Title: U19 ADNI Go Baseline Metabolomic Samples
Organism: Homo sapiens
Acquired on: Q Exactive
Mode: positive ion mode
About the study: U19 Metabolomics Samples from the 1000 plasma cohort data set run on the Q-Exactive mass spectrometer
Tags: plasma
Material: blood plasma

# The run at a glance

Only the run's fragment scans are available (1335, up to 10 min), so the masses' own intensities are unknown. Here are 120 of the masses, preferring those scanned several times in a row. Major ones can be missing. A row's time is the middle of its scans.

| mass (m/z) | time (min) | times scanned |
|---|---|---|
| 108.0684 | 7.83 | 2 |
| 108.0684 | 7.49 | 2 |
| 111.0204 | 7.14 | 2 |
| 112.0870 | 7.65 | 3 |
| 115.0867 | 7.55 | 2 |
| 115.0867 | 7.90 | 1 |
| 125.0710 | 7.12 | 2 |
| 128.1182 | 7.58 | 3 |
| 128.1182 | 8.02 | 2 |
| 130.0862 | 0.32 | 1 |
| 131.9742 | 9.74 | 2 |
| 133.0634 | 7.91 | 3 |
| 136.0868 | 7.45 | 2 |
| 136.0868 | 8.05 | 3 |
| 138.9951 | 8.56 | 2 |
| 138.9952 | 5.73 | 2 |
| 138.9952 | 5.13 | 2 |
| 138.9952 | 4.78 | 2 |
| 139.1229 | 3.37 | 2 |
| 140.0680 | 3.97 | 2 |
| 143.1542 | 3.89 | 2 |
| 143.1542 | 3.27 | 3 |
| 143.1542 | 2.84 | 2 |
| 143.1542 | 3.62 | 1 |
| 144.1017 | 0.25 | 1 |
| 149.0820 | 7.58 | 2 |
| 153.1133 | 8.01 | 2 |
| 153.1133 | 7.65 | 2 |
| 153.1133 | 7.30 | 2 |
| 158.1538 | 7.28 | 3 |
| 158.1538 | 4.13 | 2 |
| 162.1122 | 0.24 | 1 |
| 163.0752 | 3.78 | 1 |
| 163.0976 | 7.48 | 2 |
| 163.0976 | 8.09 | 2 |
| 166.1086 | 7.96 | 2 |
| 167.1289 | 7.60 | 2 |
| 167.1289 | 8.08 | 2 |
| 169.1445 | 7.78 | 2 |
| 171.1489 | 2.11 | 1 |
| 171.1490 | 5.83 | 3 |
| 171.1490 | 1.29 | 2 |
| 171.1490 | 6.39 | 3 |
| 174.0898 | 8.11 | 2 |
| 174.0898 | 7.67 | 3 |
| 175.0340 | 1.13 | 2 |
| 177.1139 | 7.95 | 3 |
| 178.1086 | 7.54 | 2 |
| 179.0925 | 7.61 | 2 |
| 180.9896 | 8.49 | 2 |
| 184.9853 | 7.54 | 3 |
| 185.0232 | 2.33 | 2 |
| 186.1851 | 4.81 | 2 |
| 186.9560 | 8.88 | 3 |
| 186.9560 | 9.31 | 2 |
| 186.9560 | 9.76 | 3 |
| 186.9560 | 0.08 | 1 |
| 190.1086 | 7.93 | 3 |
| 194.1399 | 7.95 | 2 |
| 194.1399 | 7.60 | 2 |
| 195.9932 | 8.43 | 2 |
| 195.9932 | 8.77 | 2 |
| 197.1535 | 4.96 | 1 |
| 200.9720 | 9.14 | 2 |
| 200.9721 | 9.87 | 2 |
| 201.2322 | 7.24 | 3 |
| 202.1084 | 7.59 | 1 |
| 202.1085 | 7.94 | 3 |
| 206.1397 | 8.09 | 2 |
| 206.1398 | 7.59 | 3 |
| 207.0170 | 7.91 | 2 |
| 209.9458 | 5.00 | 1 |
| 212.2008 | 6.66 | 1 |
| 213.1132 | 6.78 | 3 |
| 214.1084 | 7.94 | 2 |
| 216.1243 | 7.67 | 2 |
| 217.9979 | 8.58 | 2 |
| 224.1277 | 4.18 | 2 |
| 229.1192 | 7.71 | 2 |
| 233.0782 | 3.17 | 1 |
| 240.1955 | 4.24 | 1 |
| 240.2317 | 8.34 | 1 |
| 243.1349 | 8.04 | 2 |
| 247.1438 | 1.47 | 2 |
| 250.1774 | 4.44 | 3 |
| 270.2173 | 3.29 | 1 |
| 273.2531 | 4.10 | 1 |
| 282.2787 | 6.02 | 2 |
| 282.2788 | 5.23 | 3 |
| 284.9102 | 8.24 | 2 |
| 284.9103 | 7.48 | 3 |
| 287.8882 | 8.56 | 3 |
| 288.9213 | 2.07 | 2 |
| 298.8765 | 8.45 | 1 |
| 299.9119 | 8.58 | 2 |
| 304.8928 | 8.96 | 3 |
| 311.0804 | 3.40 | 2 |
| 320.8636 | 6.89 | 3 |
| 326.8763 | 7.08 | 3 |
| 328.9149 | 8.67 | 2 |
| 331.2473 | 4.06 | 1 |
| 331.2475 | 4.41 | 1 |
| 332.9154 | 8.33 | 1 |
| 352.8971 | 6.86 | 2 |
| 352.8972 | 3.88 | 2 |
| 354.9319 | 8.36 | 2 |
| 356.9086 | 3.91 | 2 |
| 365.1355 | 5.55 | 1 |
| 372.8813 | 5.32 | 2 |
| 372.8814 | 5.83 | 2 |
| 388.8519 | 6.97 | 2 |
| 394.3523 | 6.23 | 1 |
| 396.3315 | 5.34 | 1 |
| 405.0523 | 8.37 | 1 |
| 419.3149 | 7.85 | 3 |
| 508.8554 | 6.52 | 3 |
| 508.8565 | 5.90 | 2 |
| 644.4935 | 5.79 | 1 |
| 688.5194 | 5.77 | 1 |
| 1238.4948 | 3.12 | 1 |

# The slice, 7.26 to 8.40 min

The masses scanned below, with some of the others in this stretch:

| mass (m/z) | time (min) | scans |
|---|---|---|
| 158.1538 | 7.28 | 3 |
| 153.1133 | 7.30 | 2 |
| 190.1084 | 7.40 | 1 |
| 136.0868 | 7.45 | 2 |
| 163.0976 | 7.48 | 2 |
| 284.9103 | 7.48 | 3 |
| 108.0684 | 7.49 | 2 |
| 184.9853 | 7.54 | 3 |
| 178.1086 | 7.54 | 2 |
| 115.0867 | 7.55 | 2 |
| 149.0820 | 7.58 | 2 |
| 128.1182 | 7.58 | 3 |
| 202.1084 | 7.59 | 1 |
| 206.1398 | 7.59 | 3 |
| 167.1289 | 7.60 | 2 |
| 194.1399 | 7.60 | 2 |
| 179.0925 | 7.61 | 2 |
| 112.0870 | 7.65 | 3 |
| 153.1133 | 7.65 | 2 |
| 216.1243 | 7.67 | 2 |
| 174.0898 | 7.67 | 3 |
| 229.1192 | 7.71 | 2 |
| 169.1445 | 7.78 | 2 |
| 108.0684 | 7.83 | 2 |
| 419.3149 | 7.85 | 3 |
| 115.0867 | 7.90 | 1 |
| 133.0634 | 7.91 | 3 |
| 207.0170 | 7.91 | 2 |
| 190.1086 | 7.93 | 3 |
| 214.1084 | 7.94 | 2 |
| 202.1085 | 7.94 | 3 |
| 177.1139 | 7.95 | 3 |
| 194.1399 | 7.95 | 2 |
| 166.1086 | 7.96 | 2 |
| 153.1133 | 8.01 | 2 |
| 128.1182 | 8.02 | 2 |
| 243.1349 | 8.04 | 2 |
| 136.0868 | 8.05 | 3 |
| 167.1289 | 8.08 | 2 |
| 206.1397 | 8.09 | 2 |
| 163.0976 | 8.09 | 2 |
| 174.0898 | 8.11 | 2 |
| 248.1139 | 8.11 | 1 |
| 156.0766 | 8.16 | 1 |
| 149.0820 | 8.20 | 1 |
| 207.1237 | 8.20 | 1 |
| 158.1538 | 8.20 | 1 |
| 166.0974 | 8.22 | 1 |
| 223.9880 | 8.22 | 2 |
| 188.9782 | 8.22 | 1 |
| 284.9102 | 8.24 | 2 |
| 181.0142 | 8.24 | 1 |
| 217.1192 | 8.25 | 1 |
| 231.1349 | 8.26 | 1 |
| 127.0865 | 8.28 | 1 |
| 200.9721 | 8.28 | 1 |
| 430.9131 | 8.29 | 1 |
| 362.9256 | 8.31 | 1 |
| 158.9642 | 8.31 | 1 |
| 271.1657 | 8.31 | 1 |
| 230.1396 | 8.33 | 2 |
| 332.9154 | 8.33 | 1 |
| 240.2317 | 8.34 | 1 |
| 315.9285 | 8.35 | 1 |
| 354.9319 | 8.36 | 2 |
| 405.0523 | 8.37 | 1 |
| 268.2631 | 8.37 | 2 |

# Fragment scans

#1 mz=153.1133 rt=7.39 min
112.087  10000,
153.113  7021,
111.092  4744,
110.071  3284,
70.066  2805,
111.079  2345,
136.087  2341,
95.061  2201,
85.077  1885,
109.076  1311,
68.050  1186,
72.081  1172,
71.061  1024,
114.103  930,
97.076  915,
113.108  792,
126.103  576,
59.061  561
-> The ion is C7H13N4+. (p = 1.00).
Peak assignments:
59.061 C2H7N2+ (loss of C5H6N2)
68.050 C4H6N+ (loss of C3H7N3)
70.066 C4H8N+ (loss of C3H5N3)
71.061 C3H7N2+ (loss of C4H6N2)
72.081 C4H10N+ (loss of C3H3N3)
85.077 C4H9N2+ (loss of C3H4N2)
95.061 C5H7N2+ (loss of C2H6N2)
97.076 C5H9N2+ (loss of C2H4N2)
109.076 C6H9N2+ (loss of CH4N2)
110.071 C5H8N3+ (loss of C2H5N)
111.092 C6H11N2+ (loss of CH2N2)
112.087 C5H10N3+ (loss of C2H3N)
113.108 C6H13N2+ (loss of CN2)
114.103 C5H12N3+ (loss of C2HN)
126.103 C6H12N3+ (loss of HCN)
136.087 C7H10N3+ (loss of NH3)
153.113 C7H13N4+ precursor

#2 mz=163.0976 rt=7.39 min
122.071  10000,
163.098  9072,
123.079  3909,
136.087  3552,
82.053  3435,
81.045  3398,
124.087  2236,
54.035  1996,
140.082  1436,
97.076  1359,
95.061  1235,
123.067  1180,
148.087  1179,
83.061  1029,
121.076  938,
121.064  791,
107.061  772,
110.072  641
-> The ion is C8H11N4+. (p = 1.00).
Peak assignments:
54.035 C3H4N+ (loss of C5H7N3)
81.045 C4H5N2+ (loss of C4H6N2)
83.061 C4H7N2+ (loss of C4H4N2)
95.061 C5H7N2+ (loss of C3H4N2)
97.076 C5H9N2+ (loss of C3H2N2)
107.061 C6H7N2+ (loss of C2H4N2)
110.072 C5H8N3+ (loss of C3H3N)
121.076 C7H9N2+ (loss of CH2N2)
122.071 C6H8N3+ (loss of C2H3N)
123.067 C5H7N4+ (loss of C3H4)
123.079 C6H9N3+•
124.087 C6H10N3+ (loss of C2HN)
136.087 C7H10N3+ (loss of HCN)
163.098 C8H11N4+ precursor

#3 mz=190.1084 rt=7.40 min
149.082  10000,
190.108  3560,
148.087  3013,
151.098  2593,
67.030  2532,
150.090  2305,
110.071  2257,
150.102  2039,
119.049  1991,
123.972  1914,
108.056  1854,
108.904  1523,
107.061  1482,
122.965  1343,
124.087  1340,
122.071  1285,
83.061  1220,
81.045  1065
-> The ion is C9H12N5+. (p = 0.99).
Peak assignments:
67.030 C3H3N2+ (loss of C6H9N3)
81.045 C4H5N2+ (loss of C5H7N3)
83.061 C4H7N2+ (loss of C5H5N3)
107.061 C6H7N2+ (loss of C3H5N3)
108.056 C5H6N3+ (loss of C4H6N2)
110.071 C5H8N3+ (loss of C4H4N2)
122.071 C6H8N3+ (loss of C3H4N2)
124.087 C6H10N3+ (loss of C3H2N2)
148.087 C8H10N3+ (loss of CH2N2)
149.082 C7H9N4+ (loss of C2H3N)
150.090 C7H10N4+•
150.102 C8H12N3+ (loss of CN2)
151.098 C7H11N4+ (loss of C2HN)
190.108 C9H12N5+ precursor

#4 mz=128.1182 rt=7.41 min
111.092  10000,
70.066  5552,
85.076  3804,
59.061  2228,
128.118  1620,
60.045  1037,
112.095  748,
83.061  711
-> The ion is C6H14N3+. (p = 1.00).
Chance of each structure for C6H13N3 [M+H]+:
10% 2-(2-methyl-4,5-dihydroimidazol-1-yl)ethanamine, CC1=NCCN1CCN
90% not listed
Peak assignments:
59.061 C2H7N2+ (loss of C4H7N)
70.066 C4H8N+ (loss of C2H6N2)
83.061 C4H7N2+ (loss of C2H7N)
85.076 C4H9N2+ (loss of C2H5N)
111.092 C6H11N2+ (loss of NH3)
128.118 C6H14N3+ precursor

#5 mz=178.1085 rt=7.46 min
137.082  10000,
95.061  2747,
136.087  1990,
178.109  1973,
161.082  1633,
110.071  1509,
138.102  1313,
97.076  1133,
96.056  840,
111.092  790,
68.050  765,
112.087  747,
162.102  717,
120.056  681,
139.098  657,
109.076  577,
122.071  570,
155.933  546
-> The ion is C8H12N5+. (p = 1.00).
Peak assignments:
68.050 C4H6N+ (loss of C4H6N4)
95.061 C5H7N2+ (loss of C3H5N3)
96.056 C4H6N3+ (loss of C4H6N2)
97.076 C5H9N2+ (loss of C3H3N3)
109.076 C6H9N2+ (loss of C2H3N3)
110.071 C5H8N3+ (loss of C3H4N2)
111.092 C6H11N2+ (loss of C2HN3)
112.087 C5H10N3+ (loss of C3H2N2)
120.056 C6H6N3+ (loss of C2H6N2)
122.071 C6H8N3+ (loss of C2H4N2)
136.087 C7H10N3+ (loss of CH2N2)
137.082 C6H9N4+ (loss of C2H3N)
138.102 C7H12N3+ (loss of CN2)
139.098 C6H11N4+ (loss of C2HN)
161.082 C8H9N4+ (loss of NH3)
178.109 C8H12N5+ precursor

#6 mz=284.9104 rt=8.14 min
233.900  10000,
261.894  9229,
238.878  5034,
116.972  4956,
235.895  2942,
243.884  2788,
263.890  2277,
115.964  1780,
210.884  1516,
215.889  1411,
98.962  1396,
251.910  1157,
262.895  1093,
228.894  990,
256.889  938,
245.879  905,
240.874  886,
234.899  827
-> Likely inorganic or metal-containing ion. (p = 0.80)

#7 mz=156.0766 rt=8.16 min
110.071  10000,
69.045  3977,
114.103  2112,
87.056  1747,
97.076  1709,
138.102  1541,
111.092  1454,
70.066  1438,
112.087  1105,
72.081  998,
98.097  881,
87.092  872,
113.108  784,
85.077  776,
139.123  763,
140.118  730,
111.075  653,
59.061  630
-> Tentatively histidine, NC(Cc1c[nH]cn1)C(=O)O (C6H9N3O2, [M+H]+). (p = 0.63).
Chance of each structure for C6H9N3O2 [M+H]+:
63% histidine, NC(Cc1c[nH]cn1)C(=O)O
37% not listed
Peak assignments:
59.061 C2H7N2+ (loss of C4H3NO2)
69.045 C3H5N2+ (loss of C3H5NO2)
70.066 C4H8N+ (loss of C2H2N2O2)
72.081 C4H10N+ (loss of C2N2O2)
85.077 C4H9N2+ (loss of C2HNO2)
87.056 C3H7N2O+ (loss of C3H3NO)
97.076 C5H9N2+ (loss of CHNO2)
110.071 C5H8N3+ (loss of CH2O2)
112.087 C5H10N3+ (loss of CO2)

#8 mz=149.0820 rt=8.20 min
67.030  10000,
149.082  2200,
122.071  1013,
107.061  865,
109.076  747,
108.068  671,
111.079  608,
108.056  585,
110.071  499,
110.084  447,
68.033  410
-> Likely formula C7H8N4 ([M+H]+, ion C7H9N4+). (p = 0.80).
Chance of each structure for C7H8N4 [M+H]+:
40% (2,6-dimethylpyrimidin-4-yl)cyanamide, Cc1cc(NC#N)nc(C)n1
14% (4,6-Dimethylpyrimidin-2-yl)cyanamide, Cc1cc(C)nc(NC#N)n1
10% 5,7-dimethyl-[1,2,4]triazolo[1,5-a]pyrimidine, Cc1cc(C)n2ncnc2n1
36% not listed
Peak assignments:
67.030 C3H3N2+ (loss of C4H6N2)
107.061 C6H7N2+ (loss of CH2N2)
108.056 C5H6N3+ (loss of C2H3N)
109.076 C6H9N2+ (loss of CN2)
110.071 C5H8N3+ (loss of C2HN)
122.071 C6H8N3+ (loss of HCN)
149.082 C7H9N4+ precursor

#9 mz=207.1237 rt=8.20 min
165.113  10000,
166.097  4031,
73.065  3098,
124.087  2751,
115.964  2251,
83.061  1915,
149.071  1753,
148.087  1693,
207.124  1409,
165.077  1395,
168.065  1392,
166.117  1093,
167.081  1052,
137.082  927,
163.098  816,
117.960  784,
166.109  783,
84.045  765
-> Tentative composition C10H15N4O+. (p = 0.88).
Peak assignments:
73.065 C4H9O+ (loss of C6H6N4)
83.061 C4H7N2+ (loss of C6H8N2O)
84.045 C4H6NO+ (loss of C6H9N3)
124.087 C6H10N3+ (loss of C4H5NO)
137.082 C6H9N4+ (loss of C4H6O)
148.087 C8H10N3+ (loss of C2H5NO)
149.071 C8H9N2O+ (loss of C2H6N2)
163.098 C8H11N4+ (loss of C2H4O)
165.077 C7H9N4O+ (loss of C3H6)
165.113 C8H13N4+ (loss of C2H2O)
166.097 C8H12N3O+ (loss of C2H3N)
207.124 C10H15N4O+ precursor

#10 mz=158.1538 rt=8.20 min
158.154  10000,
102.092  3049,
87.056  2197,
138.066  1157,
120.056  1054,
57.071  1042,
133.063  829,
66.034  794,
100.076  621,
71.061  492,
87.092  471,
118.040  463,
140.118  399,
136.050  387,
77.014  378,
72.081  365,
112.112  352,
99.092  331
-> Likely formula C9H19NO ([M+H]+, ion C9H20NO+).

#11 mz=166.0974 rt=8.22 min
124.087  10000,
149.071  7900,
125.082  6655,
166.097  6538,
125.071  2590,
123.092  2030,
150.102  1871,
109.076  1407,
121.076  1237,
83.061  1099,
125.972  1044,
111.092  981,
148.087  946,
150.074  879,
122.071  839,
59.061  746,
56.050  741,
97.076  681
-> Likely formula C8H11N3O ([M+H]+, ion C8H12N3O+). (p = 0.82).
Peak assignments:
56.050 C3H6N+ (loss of C5H6N2O)
59.061 C2H7N2+ (loss of C6H5NO)
83.061 C4H7N2+ (loss of C4H5NO)
97.076 C5H9N2+ (loss of C3H3NO)
109.076 C6H9N2+ (loss of C2H3NO)
111.092 C6H11N2+ (loss of C2HNO)
121.076 C7H9N2+ (loss of CH3NO)
122.071 C6H8N3+ (loss of C2H4O)
123.092 C7H11N2+ (loss of HNCO)
124.087 C6H10N3+ (loss of C2H2O)
125.071 C6H9N2O+ (loss of C2H3N)
148.087 C8H10N3+ (loss of H2O)
149.071 C8H9N2O+ (loss of NH3)
166.097 C8H12N3O+ precursor

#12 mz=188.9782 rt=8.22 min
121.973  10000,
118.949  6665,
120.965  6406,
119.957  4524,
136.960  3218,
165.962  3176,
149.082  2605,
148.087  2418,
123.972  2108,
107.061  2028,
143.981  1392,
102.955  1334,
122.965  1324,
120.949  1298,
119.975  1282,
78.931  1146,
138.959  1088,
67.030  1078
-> Likely inorganic or metal-containing ion. (p = 0.80)

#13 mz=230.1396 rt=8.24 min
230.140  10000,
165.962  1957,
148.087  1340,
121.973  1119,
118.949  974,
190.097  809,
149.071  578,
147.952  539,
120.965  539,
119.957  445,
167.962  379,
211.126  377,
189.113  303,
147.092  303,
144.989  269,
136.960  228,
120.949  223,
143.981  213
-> The ion is C12H16N5+. This scan alone may not settle the call.

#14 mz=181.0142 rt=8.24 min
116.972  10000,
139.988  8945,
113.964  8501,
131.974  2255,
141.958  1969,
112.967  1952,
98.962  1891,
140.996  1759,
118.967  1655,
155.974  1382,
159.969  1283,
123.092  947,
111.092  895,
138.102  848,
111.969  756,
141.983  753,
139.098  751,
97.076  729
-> Likely inorganic or metal-containing ion. (p = 0.80)

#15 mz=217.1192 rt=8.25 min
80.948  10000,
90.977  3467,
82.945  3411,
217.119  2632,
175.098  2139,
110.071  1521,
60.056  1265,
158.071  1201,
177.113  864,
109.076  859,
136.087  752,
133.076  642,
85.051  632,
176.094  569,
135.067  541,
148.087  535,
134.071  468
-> Tentative composition C10H13N6+. This scan alone may not settle the call. Some main peaks are unassigned, so the spectrum may be mixed.

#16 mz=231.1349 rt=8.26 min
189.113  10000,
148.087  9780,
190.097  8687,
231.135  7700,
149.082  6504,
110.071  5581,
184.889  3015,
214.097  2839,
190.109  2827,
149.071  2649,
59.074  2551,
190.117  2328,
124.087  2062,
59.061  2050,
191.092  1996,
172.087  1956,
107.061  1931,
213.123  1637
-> Tentative composition C11H15N6+. (p = 0.68).
Peak assignments:
59.061 C2H7N2+ (loss of C9H8N4)
107.061 C6H7N2+ (loss of C5H8N4)
110.071 C5H8N3+ (loss of C6H7N3)
124.087 C6H10N3+ (loss of C5H5N3)
148.087 C8H10N3+ (loss of C3H5N3)
149.082 C7H9N4+ (loss of C4H6N2)
172.087 C10H10N3+ (loss of CH5N3)
189.113 C10H13N4+ (loss of CH2N2)
190.109 C9H12N5+ (loss of C2H3N)
231.135 C11H15N6+ precursor

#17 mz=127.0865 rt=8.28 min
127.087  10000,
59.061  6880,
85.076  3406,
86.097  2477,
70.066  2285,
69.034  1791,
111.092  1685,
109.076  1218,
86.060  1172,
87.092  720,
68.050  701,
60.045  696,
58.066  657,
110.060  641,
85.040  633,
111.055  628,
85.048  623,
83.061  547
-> Likely formula C6H10N2O ([M+H]+, ion C6H11N2O+). (p = 0.85).
Peak assignments:
58.066 C3H8N+ (loss of C3H3NO)
59.061 C2H7N2+ (loss of C4H4O)
60.045 C2H6NO+ (loss of C4H5N)
68.050 C4H6N+ (loss of C2H5NO)
69.034 C4H5O+ (loss of C2H6N2)
70.066 C4H8N+ (loss of C2H3NO)
83.061 C4H7N2+ (loss of C2H4O)
85.040 C3H5N2O+ (loss of C3H6)
85.076 C4H9N2+ (loss of C2H2O)
86.060 C4H8NO+ (loss of C2H3N)
109.076 C6H9N2+ (loss of H2O)
110.060 C6H8NO+ (loss of NH3)
111.055 C5H7N2O+ (loss of CH4)
127.087 C6H11N2O+ precursor

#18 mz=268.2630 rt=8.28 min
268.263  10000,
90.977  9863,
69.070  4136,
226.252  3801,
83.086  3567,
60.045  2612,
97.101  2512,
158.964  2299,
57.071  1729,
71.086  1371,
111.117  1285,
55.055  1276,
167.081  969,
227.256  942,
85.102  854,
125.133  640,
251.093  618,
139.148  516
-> Tentative composition C17H34NO+. (p = 0.80).
Chance of each structure for C17H33NO [M+H]+:
37% N-[(E)-pentadec-2-enyl]acetamide, CCCCCCCCCCCCC=CCNC(C)=O
63% not listed
Peak assignments:
55.055 C4H7+
57.071 C4H9+
60.045 C2H6NO+
69.070 C5H9+ (loss of C12H25NO)
71.086 C5H11+ (loss of C12H23NO)
83.086 C6H11+ (loss of C11H23NO)
85.102 C6H13+ (loss of C11H21NO)
97.101 C7H13+ (loss of C10H21NO)
111.117 C8H15+ (loss of C9H19NO)
125.133 C9H17+ (loss of C8H17NO)
139.148 C10H19+ (loss of C7H15NO)
226.252 C15H32N+ (loss of C2H2O)
268.263 C17H34NO+ precursor

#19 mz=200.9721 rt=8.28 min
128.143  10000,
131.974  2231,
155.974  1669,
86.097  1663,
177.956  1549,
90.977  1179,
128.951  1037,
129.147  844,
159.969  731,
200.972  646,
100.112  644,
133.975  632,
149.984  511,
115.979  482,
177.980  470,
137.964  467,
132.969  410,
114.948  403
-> Likely inorganic or metal-containing ion. This scan alone may not settle the call. (p = 0.78)

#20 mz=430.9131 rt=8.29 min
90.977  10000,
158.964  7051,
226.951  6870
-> Likely salt cluster ion. (p = 0.84)

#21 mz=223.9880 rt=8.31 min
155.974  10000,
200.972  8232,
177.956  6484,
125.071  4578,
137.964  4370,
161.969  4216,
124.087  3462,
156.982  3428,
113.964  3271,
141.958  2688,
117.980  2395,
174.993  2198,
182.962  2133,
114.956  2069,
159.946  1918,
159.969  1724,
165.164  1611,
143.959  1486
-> Likely inorganic or metal-containing ion. (p = 0.80)

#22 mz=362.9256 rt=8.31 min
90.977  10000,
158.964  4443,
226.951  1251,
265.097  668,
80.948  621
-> Likely salt cluster ion. (p = 0.94)

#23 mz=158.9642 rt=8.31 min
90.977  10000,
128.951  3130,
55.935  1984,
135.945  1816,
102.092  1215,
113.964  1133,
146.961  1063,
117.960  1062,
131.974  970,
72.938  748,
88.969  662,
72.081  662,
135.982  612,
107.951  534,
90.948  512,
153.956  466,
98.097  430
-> Likely salt cluster ion. (p = 0.80)

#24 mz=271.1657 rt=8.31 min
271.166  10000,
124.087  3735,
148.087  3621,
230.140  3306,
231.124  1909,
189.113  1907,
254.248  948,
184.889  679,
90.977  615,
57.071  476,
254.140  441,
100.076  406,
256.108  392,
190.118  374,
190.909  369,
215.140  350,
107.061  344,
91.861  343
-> Tentative composition C14H19N6+. Another ion of the same compound would help confirm this. (p = 0.77).
Peak assignments:
57.071 C4H9+
107.061 C6H7N2+ (loss of C8H12N4)
124.087 C6H10N3+ (loss of C8H9N3)
148.087 C8H10N3+ (loss of C6H9N3)
189.113 C10H13N4+ (loss of C4H6N2)
230.140 C12H16N5+ (loss of C2H3N)
254.140 C14H16N5+ (loss of NH3)
271.166 C14H19N6+ precursor

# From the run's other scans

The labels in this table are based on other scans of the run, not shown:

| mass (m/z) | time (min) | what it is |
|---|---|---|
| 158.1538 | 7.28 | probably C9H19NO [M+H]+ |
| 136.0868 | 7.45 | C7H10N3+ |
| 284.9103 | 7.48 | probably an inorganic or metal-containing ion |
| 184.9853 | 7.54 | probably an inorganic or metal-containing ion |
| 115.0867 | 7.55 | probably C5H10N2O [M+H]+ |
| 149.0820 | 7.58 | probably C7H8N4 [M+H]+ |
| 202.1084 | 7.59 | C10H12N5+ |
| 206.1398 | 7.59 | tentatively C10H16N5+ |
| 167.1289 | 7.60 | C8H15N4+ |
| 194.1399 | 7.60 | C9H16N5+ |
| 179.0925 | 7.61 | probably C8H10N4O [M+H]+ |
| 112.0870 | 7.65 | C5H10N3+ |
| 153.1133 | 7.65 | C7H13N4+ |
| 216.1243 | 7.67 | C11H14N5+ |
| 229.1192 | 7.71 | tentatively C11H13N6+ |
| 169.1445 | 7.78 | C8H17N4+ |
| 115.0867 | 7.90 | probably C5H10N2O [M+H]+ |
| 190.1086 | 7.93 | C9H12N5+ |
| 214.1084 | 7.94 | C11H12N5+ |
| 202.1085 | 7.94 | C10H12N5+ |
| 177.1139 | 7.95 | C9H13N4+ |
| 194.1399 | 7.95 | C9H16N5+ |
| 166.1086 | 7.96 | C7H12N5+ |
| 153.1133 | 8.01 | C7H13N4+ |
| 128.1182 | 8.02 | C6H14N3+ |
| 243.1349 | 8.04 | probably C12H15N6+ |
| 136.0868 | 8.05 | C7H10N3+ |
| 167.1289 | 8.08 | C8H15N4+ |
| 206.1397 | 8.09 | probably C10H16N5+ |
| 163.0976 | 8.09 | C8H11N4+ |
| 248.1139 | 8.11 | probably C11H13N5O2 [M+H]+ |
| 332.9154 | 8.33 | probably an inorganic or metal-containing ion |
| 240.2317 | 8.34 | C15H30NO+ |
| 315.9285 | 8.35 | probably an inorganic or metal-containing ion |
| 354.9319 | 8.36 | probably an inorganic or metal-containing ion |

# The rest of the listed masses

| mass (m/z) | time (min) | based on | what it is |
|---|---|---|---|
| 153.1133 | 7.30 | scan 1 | C7H13N4+ |
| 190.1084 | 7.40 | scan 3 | C9H12N5+ |
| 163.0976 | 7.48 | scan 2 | C8H11N4+ |
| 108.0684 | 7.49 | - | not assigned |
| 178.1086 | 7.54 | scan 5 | C8H12N5+ |
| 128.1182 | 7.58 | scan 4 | C6H14N3+ |
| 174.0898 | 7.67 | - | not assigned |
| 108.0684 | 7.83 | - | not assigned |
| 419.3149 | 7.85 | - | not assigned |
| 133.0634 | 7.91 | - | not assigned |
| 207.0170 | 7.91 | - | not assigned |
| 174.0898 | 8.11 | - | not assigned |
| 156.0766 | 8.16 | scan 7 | tentatively histidine, C6H9N3O2 [M+H]+ |
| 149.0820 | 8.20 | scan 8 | probably C7H8N4 [M+H]+ |
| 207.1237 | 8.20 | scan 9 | tentatively C10H15N4O+ |
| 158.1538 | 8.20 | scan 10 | probably C9H19NO [M+H]+ |
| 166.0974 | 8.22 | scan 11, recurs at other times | probably C8H11N3O [M+H]+ (perhaps background, or a peak's tail) |
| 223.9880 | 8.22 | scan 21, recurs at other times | probably an inorganic or metal-containing ion (perhaps background, or a peak's tail) |
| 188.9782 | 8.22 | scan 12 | probably an inorganic or metal-containing ion |
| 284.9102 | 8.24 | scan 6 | probably an inorganic or metal-containing ion |
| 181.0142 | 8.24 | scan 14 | probably an inorganic or metal-containing ion |
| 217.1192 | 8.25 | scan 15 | tentatively C10H13N6+ (the spectrum may be mixed) |
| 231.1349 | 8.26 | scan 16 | tentatively C11H15N6+ |
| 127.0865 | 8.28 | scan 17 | probably C6H10N2O [M+H]+ |
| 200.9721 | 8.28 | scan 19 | probably an inorganic or metal-containing ion |
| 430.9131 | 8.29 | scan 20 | probably a salt cluster ion |
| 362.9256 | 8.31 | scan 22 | probably a salt cluster ion |
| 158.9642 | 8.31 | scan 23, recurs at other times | probably a salt cluster ion (perhaps background, or a peak's tail) |
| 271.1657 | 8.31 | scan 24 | tentatively C14H19N6+ |
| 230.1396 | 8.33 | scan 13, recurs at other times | probably C12H16N5+ (perhaps background, or a peak's tail) |
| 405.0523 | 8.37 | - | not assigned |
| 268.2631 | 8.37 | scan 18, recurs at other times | tentatively C17H34NO+ (perhaps background, or a peak's tail) |